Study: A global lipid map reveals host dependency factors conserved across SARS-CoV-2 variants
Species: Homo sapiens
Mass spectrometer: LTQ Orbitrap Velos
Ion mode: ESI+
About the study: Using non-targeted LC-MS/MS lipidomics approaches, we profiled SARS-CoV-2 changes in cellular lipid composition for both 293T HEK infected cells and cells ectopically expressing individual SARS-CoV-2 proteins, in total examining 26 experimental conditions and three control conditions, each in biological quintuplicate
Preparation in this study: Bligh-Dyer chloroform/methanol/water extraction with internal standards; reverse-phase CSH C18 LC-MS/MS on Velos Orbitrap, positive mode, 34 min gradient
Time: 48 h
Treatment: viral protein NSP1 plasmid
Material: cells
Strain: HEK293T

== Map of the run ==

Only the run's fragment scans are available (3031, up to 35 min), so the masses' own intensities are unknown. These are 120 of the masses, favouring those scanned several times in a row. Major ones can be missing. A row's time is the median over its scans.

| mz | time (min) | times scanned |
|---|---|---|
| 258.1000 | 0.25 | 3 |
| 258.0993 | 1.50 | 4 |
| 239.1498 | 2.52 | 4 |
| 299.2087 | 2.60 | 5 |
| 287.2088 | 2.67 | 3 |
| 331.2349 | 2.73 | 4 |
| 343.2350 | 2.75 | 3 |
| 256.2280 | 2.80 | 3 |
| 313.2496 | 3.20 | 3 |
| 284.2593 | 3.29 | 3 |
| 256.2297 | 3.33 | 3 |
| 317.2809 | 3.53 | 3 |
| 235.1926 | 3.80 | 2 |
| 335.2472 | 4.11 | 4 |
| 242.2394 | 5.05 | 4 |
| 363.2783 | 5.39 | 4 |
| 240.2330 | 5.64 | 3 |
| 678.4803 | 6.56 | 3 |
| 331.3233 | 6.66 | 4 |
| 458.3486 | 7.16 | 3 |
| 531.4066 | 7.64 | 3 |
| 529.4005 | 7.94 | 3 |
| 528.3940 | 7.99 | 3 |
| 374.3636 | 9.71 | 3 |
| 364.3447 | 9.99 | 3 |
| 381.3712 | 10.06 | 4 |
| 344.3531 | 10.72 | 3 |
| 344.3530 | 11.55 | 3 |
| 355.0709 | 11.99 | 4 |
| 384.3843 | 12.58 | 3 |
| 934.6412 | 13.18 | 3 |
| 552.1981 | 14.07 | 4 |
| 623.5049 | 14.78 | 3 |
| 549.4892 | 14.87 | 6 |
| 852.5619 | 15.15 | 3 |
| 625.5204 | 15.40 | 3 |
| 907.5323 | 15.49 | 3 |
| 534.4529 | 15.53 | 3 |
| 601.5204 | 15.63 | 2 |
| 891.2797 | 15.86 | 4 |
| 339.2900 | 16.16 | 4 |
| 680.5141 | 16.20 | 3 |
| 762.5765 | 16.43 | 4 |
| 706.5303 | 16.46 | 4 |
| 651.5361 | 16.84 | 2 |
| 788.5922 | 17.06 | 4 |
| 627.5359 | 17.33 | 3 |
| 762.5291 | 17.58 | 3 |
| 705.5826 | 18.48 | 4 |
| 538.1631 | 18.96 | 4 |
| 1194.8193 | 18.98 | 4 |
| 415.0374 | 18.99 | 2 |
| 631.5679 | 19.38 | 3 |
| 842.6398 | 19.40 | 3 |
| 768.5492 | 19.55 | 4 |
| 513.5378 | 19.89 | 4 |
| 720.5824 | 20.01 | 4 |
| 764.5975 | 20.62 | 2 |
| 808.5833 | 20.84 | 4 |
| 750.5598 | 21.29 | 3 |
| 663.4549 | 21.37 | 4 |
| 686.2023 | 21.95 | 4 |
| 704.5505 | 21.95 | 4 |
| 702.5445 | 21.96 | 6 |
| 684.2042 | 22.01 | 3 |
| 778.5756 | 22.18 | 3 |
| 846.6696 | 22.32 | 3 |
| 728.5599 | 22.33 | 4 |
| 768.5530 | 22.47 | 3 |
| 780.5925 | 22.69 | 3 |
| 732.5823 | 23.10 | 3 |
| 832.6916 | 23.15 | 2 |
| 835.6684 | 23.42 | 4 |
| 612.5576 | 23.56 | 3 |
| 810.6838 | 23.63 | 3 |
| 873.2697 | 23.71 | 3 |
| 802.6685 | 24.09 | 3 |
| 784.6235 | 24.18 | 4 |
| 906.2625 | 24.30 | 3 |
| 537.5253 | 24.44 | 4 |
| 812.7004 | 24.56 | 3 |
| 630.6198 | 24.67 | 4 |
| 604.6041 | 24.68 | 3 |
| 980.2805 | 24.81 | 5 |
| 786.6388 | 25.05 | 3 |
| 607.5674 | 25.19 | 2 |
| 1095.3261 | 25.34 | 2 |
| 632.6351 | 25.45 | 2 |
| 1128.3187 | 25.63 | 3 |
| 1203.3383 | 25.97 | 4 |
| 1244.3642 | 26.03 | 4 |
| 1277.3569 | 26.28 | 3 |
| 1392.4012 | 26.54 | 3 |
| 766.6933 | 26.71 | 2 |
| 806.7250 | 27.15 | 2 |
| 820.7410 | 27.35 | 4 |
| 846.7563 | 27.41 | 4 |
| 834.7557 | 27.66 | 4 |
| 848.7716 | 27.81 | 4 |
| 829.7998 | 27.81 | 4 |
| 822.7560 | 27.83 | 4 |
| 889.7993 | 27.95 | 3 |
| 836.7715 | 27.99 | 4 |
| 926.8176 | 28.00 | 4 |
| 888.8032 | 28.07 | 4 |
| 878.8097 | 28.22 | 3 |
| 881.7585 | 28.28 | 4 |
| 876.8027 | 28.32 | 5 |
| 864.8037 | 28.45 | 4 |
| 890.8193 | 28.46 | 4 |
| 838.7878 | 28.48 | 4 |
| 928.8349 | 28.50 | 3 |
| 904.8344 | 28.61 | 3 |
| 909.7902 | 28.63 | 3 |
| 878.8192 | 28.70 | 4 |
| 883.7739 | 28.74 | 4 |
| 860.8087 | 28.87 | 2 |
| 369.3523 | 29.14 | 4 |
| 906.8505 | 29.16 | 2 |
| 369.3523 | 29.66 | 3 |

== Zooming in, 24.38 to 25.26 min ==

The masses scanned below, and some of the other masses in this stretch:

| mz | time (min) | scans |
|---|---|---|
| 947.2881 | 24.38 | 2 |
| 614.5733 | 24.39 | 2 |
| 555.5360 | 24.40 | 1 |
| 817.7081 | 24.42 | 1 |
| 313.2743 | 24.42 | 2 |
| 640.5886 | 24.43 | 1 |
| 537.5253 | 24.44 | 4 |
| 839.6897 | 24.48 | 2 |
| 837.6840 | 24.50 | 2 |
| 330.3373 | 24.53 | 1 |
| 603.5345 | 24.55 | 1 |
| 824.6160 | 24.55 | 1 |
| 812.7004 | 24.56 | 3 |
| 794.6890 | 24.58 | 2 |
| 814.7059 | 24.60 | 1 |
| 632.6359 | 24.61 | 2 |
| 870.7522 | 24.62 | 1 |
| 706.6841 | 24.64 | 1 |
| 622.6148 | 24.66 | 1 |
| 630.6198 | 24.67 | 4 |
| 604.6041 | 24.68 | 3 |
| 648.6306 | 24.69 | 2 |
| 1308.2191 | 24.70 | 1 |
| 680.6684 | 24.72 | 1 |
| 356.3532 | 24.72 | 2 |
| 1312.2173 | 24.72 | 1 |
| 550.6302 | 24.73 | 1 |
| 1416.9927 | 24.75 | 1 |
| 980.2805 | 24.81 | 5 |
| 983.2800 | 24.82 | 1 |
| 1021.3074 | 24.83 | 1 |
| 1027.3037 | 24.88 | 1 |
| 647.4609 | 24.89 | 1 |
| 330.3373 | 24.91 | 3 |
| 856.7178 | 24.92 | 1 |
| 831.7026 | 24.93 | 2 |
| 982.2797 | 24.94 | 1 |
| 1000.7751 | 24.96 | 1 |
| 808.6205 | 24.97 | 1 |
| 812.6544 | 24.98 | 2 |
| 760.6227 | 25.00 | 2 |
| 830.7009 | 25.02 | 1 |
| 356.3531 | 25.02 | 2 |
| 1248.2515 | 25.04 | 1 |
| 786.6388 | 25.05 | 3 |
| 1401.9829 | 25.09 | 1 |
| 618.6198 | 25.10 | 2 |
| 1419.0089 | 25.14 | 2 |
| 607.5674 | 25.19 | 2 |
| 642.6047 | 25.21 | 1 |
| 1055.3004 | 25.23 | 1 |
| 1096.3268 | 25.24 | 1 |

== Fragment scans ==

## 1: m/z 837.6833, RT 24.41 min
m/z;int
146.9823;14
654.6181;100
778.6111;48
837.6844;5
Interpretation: Likely the lipid SM 42:1;O2 (C47H95N2O6P, [M+Na]+). Estimated probability 0.83.
Annotated peaks: 146.9823 C2H5NaO4P+; 778.6111 C44H86NNaO6P+ loss of C3H9N; 837.6844 C47H95N2NaO6P+ precursor

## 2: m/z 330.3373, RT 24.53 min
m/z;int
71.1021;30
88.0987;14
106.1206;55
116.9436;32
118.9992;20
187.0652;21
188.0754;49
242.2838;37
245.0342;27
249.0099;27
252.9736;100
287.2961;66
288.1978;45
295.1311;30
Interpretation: The ion is C20H44NO2+. Some main peaks are unassigned, so the spectrum may be mixed.

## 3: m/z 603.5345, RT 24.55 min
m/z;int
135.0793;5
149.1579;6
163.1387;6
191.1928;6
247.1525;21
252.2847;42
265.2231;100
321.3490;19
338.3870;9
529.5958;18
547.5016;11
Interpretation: Ion formula probably C37H72NaO4+. Another ion of the same compound would help confirm this.

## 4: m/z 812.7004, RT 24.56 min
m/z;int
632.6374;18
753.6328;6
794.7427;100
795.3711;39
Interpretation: The ion is C48H94NO8+. This scan alone may not settle the call. Some main peaks are unassigned, so the spectrum may be mixed.

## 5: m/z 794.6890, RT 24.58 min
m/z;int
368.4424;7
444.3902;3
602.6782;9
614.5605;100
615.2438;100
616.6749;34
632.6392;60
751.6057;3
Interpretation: The ion is C48H92NO7+. This scan alone may not settle the call.

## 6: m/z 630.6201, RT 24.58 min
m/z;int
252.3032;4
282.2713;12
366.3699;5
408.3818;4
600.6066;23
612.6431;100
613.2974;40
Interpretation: Reads as inorganic or metal-containing ion. This scan alone may not settle the call. Estimated probability 0.78.

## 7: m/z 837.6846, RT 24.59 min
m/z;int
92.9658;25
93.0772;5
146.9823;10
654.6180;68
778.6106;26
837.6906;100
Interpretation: Likely formula C47H95N2O6P ([M+Na]+, ion C47H95N2NaO6P+). Estimated probability 0.87.
Annotated peaks: 146.9823 C2H5NaO4P+; 778.6106 C44H86NNaO6P+ loss of C3H9N; 837.6906 C47H95N2NaO6P+ precursor

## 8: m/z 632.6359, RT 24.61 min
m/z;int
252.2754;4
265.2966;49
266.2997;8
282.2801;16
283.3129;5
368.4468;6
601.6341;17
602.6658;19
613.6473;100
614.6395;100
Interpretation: Ion formula probably C42H82NO2+. This scan alone may not settle the call. Some main peaks are unassigned, so the spectrum may be mixed.

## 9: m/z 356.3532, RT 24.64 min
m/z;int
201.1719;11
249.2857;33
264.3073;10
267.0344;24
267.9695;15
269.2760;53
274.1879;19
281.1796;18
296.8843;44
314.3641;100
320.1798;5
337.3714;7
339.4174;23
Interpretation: Ion formula probably C22H46NO2+.

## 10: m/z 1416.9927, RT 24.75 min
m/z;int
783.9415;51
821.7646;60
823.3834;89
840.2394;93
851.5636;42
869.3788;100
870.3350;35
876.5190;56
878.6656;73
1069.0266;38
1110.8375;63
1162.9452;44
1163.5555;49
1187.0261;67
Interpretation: Ion formula probably C77H144NO17P2+. Some main peaks are unassigned, so the spectrum may be mixed.

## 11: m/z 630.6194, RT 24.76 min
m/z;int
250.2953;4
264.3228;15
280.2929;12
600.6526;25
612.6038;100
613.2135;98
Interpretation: Reads as inorganic or metal-containing ion. Estimated probability 0.80.

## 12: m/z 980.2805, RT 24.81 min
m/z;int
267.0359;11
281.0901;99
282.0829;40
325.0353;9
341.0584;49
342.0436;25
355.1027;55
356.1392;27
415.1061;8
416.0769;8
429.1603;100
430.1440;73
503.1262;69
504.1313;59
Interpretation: Reads as siloxane background ion. This scan alone may not settle the call. Estimated probability 0.93.

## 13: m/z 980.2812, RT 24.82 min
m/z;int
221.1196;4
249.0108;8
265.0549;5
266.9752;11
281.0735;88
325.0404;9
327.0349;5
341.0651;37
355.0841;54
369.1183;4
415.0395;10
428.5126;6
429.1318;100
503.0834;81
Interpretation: Reads as siloxane background ion. This scan alone may not settle the call. Estimated probability 0.93.

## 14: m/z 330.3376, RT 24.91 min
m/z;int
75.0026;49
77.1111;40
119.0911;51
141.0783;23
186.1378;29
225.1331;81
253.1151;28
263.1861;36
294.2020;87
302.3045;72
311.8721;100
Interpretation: Ion formula probably C20H44NO2+. Some main peaks are unassigned, so the spectrum may be mixed.

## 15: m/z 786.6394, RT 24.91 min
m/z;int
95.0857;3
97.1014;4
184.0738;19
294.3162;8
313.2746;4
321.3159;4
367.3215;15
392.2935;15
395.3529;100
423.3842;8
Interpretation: A weak lead: PE O-40:2, C45H88NO7P, [M+H]+. Estimated probability 0.55.
Annotated peaks: 97.1014 C7H13+; 184.0738 C5H15NO4P+; 294.3162 C20H40N+; 313.2746 C19H37O3+; 321.3159 C22H41O+; 367.3215 C23H43O3+; 392.2935 C20H43NO4P+; 395.3529 C25H47O3+; 423.3842 C27H51O3+

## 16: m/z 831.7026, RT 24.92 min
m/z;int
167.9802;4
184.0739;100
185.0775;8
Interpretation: A weak lead: PC O-40:1, C48H96NO7P, [M+H]+. The selected precursor is its M+1 isotope peak. Estimated probability 0.61.

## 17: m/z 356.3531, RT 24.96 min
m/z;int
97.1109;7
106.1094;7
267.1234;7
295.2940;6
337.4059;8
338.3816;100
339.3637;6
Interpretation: The ion is C22H46NO2+. Some main peaks are unassigned, so the spectrum may be mixed.

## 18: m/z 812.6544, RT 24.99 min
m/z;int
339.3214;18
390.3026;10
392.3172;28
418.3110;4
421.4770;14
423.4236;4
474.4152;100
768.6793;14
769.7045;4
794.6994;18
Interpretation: The ion is C47H91NO7P+. This scan alone may not settle the call.

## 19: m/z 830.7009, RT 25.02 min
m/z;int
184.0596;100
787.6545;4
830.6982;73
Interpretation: Ion formula probably C48H97NO7P+. This scan alone may not settle the call.

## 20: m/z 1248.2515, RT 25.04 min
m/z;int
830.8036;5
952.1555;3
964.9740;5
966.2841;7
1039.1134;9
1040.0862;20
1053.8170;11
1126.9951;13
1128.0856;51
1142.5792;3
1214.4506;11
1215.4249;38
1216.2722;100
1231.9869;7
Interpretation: The ion is C80H163N2O6+. Another ion of the same compound would help confirm this. Some main peaks are unassigned, so the spectrum may be mixed.

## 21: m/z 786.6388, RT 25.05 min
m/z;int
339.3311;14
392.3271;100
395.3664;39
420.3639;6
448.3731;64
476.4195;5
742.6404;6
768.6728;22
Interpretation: Ion formula probably C45H89NO7P+. This scan alone may not settle the call.

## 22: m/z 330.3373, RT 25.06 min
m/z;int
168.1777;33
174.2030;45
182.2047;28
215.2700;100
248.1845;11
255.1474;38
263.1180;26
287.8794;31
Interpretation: Ion formula probably C20H44NO2+. Some main peaks are unassigned, so the spectrum may be mixed.

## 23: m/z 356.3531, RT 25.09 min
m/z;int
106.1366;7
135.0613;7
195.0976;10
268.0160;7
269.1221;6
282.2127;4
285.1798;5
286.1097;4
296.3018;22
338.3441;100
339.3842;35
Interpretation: The ion is C22H46NO2+.

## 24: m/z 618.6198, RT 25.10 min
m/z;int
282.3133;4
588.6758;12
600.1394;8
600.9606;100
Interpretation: The ion is C41H80NO2+. This scan alone may not settle the call. Some main peaks are unassigned, so the spectrum may be mixed.

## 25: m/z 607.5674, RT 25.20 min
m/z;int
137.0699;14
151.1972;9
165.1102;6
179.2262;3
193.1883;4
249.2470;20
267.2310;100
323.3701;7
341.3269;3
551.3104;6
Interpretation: The ion is C39H75O4+. This scan alone may not settle the call.

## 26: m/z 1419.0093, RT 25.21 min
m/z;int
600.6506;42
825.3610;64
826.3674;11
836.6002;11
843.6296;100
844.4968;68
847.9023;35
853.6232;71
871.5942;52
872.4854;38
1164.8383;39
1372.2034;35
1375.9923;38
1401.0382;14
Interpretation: Ion formula probably C77H146NO17P2+.

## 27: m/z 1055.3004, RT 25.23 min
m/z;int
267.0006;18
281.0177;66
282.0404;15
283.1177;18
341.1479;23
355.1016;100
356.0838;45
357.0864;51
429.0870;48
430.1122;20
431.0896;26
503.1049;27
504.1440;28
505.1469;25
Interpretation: Reads as siloxane background ion. This scan alone may not settle the call. Estimated probability 0.93.

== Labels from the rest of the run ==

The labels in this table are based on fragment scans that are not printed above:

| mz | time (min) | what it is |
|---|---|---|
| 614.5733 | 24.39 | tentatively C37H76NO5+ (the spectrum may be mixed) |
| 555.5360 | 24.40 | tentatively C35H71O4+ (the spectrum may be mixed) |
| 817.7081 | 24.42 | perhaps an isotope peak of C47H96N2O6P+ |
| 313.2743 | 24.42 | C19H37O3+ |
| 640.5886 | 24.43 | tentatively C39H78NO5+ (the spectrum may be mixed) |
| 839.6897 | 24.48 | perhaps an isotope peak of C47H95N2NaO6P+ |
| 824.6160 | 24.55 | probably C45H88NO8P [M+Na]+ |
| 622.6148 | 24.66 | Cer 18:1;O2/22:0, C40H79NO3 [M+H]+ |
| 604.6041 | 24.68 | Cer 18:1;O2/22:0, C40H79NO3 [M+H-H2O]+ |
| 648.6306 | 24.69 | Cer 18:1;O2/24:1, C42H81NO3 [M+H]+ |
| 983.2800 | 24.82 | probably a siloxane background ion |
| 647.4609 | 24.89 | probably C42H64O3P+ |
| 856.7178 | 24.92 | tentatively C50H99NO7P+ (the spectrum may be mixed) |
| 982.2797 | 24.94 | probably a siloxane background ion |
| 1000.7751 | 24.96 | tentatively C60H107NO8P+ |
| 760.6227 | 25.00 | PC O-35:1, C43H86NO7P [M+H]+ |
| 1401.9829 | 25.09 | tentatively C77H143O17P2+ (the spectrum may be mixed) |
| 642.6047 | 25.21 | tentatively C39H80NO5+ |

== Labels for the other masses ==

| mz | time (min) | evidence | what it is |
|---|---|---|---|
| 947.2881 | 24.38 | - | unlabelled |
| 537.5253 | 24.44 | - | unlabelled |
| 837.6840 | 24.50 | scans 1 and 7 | likely SM 42:1;O2, C47H95N2O6P [M+Na]+ |
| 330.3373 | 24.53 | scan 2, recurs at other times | probably C20H44NO2+ (the spectrum may be mixed) (perhaps background, or a peak's tail) |
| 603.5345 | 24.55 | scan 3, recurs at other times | tentatively C37H72NaO4+ (perhaps background, or a peak's tail) |
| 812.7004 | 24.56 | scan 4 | probably C48H94NO8+ (the spectrum may be mixed) |
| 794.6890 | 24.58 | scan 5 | probably C48H92NO7+ |
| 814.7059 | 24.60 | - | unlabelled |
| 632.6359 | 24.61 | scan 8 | tentatively C42H82NO2+ (the spectrum may be mixed) |
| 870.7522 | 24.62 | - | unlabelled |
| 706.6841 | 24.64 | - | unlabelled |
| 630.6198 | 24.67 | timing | probably [M+H-H2O]+ of the molecule that gives 648.6306 (Cer 18:1;O2/24:1) |
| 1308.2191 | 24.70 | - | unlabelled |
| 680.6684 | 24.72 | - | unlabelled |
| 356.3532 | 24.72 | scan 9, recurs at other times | tentatively C22H46NO2+ (perhaps background, or a peak's tail) |
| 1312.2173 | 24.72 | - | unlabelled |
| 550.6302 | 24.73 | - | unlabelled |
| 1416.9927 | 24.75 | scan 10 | tentatively C77H144NO17P2+ (the spectrum may be mixed) |
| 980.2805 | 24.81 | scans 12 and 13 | probably a siloxane background ion |
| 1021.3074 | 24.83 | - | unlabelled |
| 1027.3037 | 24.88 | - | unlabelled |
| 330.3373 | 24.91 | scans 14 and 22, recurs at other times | tentatively C20H44NO2+ (the spectrum may be mixed) (perhaps background, or a peak's tail) |
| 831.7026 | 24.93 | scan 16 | perhaps an isotope peak of C48H97NO7P+ |
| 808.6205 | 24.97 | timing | probably [M+Na]+ of the molecule that gives 786.6388 (tentatively PE O-40:2) |
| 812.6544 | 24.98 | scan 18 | probably C47H91NO7P+ |
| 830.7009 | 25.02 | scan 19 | tentatively C48H97NO7P+ |
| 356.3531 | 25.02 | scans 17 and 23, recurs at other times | probably C22H46NO2+ (the spectrum may be mixed) (perhaps background, or a peak's tail) |
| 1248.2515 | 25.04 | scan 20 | probably C80H163N2O6+ (the spectrum may be mixed) |
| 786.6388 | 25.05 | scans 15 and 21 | tentatively PE O-40:2, C45H88NO7P [M+H]+ |
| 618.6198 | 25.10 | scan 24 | probably C41H80NO2+ (the spectrum may be mixed) |
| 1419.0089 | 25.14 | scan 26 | tentatively C77H146NO17P2+ |
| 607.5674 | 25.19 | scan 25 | probably C39H75O4+ |
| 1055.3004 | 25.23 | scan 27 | probably a siloxane background ion |
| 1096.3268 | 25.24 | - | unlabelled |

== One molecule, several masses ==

- At 24.69 min, 2 masses probably come from one molecule, Cer 18:1;O2/24:1 (C42H81NO3): 648.6306 [M+H]+ and 630.6198 [M+H-H2O]+.
- At 25.05 min, 2 masses probably come from one molecule, tentatively PE O-40:2 (C45H88NO7P): 786.6388 [M+H]+ and 808.6205 [M+Na]+.